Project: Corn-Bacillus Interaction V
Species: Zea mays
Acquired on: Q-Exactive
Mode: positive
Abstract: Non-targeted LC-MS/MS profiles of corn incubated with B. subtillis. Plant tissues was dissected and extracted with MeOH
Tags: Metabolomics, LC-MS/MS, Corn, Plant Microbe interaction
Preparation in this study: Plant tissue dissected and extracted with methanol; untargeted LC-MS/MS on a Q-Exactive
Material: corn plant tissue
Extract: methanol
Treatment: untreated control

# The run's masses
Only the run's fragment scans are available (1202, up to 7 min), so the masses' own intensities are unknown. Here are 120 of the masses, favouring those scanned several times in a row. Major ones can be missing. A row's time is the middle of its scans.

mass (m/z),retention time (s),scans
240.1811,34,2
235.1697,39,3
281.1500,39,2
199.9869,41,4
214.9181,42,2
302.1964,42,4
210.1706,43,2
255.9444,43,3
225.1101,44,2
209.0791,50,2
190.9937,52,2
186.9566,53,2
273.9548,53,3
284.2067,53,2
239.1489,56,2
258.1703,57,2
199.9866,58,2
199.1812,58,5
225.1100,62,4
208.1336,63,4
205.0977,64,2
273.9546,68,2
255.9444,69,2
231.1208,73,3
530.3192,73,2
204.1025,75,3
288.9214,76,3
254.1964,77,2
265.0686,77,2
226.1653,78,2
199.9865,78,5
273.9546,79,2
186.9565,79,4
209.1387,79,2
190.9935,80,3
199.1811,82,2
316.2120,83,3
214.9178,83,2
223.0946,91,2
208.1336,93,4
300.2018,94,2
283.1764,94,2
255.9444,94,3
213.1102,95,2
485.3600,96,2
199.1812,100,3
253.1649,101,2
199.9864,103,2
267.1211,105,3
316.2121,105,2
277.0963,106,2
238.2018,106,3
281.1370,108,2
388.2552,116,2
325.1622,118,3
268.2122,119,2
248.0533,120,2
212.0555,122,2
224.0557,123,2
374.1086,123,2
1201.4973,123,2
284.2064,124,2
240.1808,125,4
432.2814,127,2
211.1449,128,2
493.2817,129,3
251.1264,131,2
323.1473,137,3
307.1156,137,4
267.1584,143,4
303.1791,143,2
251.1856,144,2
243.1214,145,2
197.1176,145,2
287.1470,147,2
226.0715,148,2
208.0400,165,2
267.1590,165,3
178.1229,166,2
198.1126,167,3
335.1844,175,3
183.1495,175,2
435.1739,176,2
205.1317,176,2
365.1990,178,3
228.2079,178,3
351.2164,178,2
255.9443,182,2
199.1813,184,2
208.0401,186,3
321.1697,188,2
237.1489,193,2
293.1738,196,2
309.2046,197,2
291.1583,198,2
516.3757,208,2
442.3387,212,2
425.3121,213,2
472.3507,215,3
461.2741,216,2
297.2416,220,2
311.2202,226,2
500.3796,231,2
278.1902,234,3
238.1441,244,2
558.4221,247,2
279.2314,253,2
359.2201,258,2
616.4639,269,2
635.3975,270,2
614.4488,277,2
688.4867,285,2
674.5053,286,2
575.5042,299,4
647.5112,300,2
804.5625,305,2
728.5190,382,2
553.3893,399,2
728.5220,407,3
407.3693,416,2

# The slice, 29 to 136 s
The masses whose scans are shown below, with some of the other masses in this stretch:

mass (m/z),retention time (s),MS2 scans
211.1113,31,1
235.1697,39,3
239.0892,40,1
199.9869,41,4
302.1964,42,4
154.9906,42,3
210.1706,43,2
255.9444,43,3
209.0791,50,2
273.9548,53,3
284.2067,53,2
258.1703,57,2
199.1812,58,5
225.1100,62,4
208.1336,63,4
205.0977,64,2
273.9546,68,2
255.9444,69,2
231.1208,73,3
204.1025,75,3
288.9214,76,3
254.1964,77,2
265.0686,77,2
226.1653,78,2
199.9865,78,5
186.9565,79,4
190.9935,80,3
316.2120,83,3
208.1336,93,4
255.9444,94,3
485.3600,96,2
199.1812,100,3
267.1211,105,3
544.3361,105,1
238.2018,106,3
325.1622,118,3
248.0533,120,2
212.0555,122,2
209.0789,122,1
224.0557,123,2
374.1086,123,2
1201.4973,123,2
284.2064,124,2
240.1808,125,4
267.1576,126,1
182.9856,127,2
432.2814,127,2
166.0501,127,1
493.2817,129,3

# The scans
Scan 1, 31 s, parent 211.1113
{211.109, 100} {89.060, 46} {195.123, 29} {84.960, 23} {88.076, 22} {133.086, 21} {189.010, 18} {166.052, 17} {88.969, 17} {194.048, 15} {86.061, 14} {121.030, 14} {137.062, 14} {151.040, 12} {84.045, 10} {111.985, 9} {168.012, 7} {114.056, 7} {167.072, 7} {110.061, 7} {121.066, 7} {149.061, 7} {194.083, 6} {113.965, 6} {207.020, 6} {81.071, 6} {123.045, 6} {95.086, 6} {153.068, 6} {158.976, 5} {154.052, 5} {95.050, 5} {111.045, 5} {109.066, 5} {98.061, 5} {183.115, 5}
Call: Mass differences fit C2H7N to 166.052. Small ions: 133.086 C6H13O3+, 95.086 C7H11+, 89.060 C4H9O2+, 88.076 C4H10NO+, 81.071 C6H9+. Often a marker: 133.086 (polyethylene glycol unit), 89.060 (polyethylene glycol unit); isomers are possible.

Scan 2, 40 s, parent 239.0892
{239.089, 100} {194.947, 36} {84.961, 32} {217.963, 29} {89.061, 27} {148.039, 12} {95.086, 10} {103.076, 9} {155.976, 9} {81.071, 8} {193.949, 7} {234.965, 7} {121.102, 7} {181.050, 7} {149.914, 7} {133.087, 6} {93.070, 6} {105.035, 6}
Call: Best ion formula, uncertain: C10H16NaO5+. This ion alone may not settle the call.

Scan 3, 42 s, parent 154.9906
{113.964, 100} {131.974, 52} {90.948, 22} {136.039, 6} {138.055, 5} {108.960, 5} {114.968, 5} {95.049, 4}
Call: Reads as inorganic or metal-containing ion. Confidence 0.80.

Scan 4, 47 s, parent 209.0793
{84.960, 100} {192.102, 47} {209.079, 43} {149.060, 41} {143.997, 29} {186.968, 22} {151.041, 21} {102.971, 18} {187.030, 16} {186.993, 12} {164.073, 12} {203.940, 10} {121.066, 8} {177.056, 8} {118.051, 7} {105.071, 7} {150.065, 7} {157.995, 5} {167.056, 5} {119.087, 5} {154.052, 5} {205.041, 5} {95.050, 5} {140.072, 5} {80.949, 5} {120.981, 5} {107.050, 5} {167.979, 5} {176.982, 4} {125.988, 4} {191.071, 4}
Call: Best ion formula, uncertain: C9H14NaO4+. The call may need more than this one scan. Some main peaks are unassigned, so the spectrum may be mixed.

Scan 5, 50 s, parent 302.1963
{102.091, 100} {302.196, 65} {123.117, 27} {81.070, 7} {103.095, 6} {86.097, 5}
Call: Assigned ions: 123.117 C9H15+, 102.091 C5H12NO+. Tentatively CC1(C)CC(OC(=O)CCC(=O)O)CC(C)(C)N1CCO (C15H27NO5, [M+H]+). Confidence 0.66.
Candidates for C15H27NO5 [M+H]+, with the chance of each: 0.66 CC1(C)CC(OC(=O)CCC(=O)O)CC(C)(C)N1CCO; 0.05 CC1(C)CC(O)CC(C)(C)N1CCOC(=O)CCC(=O)O; 0.04 CCON1C(C)(C)CC(OC(=O)CCC(=O)O)CC1(C)C; 0.03 CC(O)N1C(C)(C)CC(OC(=O)CCC(=O)O)CC1(C)C; 0.22 not listed

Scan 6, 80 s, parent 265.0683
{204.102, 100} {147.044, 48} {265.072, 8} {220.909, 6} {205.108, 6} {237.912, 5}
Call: Ion formula C11H14NaO6+; adduct and structure open. This ion alone may not settle the call. Some main peaks are unassigned, so the spectrum may be mixed.

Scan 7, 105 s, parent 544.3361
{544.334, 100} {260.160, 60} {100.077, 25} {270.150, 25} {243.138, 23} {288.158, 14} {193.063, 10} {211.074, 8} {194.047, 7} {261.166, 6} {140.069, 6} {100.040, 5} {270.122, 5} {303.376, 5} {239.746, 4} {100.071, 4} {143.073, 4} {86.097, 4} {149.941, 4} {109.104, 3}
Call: Small ions: 100.040 C4H6NO2+, 86.097 C5H12N+.

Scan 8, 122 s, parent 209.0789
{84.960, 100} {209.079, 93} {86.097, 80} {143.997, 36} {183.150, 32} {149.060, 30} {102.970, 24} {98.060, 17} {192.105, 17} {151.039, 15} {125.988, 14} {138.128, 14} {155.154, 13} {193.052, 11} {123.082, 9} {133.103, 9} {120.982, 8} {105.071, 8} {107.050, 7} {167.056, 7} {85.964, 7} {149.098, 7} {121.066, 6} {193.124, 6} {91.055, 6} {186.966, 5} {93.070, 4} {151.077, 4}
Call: Unassigned.

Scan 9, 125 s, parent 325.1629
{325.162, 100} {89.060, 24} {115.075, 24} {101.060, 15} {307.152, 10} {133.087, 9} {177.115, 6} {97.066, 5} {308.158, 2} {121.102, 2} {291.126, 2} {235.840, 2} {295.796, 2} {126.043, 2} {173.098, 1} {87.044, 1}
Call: Mass differences fit H2O to 307.152. Assigned ions: 307.152 C15H24NaO5+, 115.075 C6H11O2+, 101.060 C5H9O2+, 97.066 C6H9O+, 89.060 C4H9O2+, 87.044 C4H7O2+. Best ion formula, uncertain: C15H26NaO6+. Confidence 0.65.

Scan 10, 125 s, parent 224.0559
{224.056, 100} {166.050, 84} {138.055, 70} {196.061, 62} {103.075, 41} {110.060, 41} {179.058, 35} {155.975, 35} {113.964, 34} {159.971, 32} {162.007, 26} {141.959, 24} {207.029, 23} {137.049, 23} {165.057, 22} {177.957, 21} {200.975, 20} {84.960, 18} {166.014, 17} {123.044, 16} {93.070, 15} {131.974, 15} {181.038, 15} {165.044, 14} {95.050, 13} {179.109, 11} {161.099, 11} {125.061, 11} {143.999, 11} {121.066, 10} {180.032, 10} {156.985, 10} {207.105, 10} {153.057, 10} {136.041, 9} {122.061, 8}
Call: Mass differences fit NH3 to 207.029, CO to 196.061, C3H2O3 to 138.055. Best ion formula, uncertain: C10H10NO5+. A better scan would help confirm this.

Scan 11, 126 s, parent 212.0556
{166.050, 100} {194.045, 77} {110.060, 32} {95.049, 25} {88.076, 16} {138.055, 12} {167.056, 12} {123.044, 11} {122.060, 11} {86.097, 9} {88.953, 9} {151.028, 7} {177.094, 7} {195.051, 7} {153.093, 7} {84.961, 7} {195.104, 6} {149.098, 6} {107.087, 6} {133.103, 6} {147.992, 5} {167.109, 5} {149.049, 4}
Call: Mass differences fit H2O to 194.045, CH2O2 to 166.050, C2H2O3 to 138.055. Fragments: 194.045 C9H8NO4+, 166.050 C8H8NO3+, 110.060 C6H8NO+. Tentatively DIMBOA, COc1ccc2c(c1)OC(O)C(=O)N2O (C9H9NO5, [M+H]+). Confidence 0.68.
Candidates for C9H9NO5 [M+H]+, with the chance of each: 0.68 DIMBOA, COc1ccc2c(c1)OC(O)C(=O)N2O; 0.05 N-hydroxy-N-(2-hydroxy-4-methoxyphenyl)-2-oxoacetamide, COc1ccc(N(O)C(=O)C=O)c(O)c1; 0.04 4-hydroxy-7-methoxy-4-oxido-1,4-benzoxazin-4-ium-2-ol, COc1ccc2c(c1)OC(O)=C[N+]2([O-])O; 0.23 not listed

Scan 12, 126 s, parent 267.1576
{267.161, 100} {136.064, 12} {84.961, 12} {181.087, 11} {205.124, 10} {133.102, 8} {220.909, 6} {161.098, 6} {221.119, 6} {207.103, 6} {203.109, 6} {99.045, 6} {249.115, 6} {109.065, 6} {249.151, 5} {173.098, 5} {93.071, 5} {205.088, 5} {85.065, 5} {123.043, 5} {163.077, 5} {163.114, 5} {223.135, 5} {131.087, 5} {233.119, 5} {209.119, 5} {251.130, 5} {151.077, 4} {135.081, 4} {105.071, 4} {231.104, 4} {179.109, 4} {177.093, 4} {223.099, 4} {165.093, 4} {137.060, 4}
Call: Best ion formula, uncertain: C15H23O4+. The call may need more than this one scan.

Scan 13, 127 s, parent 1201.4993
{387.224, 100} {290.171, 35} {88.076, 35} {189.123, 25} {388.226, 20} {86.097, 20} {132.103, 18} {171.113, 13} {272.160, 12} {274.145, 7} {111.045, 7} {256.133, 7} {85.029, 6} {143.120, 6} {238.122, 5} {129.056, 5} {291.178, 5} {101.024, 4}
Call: Small ions: 88.076 C4H10NO+, 86.097 C5H12N+, 85.029 C4H5O2+. Often a marker: 86.097 (leucine or isoleucine immonium); isomers are possible.

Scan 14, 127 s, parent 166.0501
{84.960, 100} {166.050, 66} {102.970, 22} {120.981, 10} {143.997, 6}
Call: Ion formula C8H8NO3+; adduct and structure open. May be an in-source fragment. Some main peaks are unassigned, so the spectrum may be mixed.

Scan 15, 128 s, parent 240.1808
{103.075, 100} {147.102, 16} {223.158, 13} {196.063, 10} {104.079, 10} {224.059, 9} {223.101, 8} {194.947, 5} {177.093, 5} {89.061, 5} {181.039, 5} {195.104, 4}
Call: Assigned ions: 147.102 C7H15O3+, 103.075 C5H11O2+, 89.061 C4H9O2+. Likely Tetraglyme, COCCOCCOCCOCCOC (C10H22O5, [M+NH4]+). Confidence 0.86.
Candidates for C10H22O5 [M+NH4]+, with the chance of each: 0.86 Tetraglyme, COCCOCCOCCOCCOC; 0.14 not listed

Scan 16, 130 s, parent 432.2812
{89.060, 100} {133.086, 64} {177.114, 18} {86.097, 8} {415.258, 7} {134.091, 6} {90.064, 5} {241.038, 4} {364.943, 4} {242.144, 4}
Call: Fragments: 133.086 C6H13O3+, 89.060 C4H9O2+. Likely Nonaethylene glycol, OCCOCCOCCOCCOCCOCCOCCOCCOCCO (C18H38O10, [M+NH4]+). Confidence 0.86.
Candidates for C18H38O10 [M+NH4]+, with the chance of each: 0.86 Nonaethylene glycol, OCCOCCOCCOCCOCCOCCOCCOCCOCCO; 0.14 not listed

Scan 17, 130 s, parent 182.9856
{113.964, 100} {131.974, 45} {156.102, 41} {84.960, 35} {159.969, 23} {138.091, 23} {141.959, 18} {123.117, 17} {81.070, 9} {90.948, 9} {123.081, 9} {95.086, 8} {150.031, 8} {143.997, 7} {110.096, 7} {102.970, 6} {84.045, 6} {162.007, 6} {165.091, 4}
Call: Reads as inorganic or metal-containing ion. Confidence 0.80.

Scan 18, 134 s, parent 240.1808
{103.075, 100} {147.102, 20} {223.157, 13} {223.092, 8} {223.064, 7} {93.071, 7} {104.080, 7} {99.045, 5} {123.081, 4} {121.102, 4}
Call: Peaks explained: 147.102 C7H15O3+, 103.075 C5H11O2+, 93.071 C7H9+. Likely Tetraglyme, COCCOCCOCCOCCOC (C10H22O5, [M+NH4]+). Confidence 0.86.
Candidates for C10H22O5 [M+NH4]+, with the chance of each: 0.86 Tetraglyme, COCCOCCOCCOCCOC; 0.14 not listed

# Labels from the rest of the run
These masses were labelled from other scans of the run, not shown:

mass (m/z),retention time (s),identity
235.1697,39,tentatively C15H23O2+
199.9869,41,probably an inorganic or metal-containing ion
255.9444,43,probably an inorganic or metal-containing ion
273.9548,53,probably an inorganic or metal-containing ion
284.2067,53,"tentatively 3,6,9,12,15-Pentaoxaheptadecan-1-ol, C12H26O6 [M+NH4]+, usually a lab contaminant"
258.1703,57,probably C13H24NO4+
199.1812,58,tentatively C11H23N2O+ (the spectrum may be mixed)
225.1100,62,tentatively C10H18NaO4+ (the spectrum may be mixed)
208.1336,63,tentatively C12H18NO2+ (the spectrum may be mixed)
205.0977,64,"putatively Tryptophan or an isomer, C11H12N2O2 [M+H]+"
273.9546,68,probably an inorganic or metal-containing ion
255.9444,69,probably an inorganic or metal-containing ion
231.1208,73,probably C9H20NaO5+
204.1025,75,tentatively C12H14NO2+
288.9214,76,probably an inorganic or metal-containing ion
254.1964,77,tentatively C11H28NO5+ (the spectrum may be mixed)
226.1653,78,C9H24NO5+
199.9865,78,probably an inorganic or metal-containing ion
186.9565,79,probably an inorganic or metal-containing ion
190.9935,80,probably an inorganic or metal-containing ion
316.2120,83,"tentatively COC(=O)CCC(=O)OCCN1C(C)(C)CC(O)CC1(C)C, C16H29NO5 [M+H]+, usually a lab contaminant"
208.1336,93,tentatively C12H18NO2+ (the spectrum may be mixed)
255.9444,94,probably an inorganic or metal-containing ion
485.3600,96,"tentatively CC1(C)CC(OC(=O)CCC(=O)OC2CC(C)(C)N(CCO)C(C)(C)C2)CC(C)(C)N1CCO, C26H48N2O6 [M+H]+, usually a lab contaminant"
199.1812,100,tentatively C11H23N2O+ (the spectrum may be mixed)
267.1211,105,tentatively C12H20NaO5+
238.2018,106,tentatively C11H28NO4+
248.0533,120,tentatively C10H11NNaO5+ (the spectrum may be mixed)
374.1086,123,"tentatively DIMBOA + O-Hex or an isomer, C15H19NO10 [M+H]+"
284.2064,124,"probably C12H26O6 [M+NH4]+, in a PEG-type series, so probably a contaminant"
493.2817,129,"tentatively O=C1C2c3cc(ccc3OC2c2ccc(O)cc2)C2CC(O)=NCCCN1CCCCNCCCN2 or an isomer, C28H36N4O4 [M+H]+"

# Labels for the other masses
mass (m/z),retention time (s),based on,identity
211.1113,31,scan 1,unknown
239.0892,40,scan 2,tentatively C10H16NaO5+
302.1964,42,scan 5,"tentatively CC1(C)CC(OC(=O)CCC(=O)O)CC(C)(C)N1CCO, C15H27NO5 [M+H]+, usually a lab contaminant"
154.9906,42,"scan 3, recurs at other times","probably an inorganic or metal-containing ion (perhaps background, or a peak's tail)"
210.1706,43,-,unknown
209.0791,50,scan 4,tentatively C9H14NaO4+ (the spectrum may be mixed)
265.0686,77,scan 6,probably C11H14NaO6+ (the spectrum may be mixed)
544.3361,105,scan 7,unknown
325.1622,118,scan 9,tentatively C15H26NaO6+
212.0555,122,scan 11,"tentatively DIMBOA, C9H9NO5 [M+H]+"
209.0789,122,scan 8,unknown
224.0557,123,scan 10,tentatively C10H10NO5+
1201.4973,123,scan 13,unknown
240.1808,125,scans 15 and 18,"likely Tetraglyme, C10H22O5 [M+NH4]+, usually a lab contaminant"
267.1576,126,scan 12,tentatively C15H23O4+
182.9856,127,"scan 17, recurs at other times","probably an inorganic or metal-containing ion (perhaps background, or a peak's tail)"
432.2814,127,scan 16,"likely Nonaethylene glycol, C18H38O10 [M+NH4]+, usually a lab contaminant"
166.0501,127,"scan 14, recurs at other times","probably C8H8NO3+ (the spectrum may be mixed) (perhaps background, or a peak's tail)"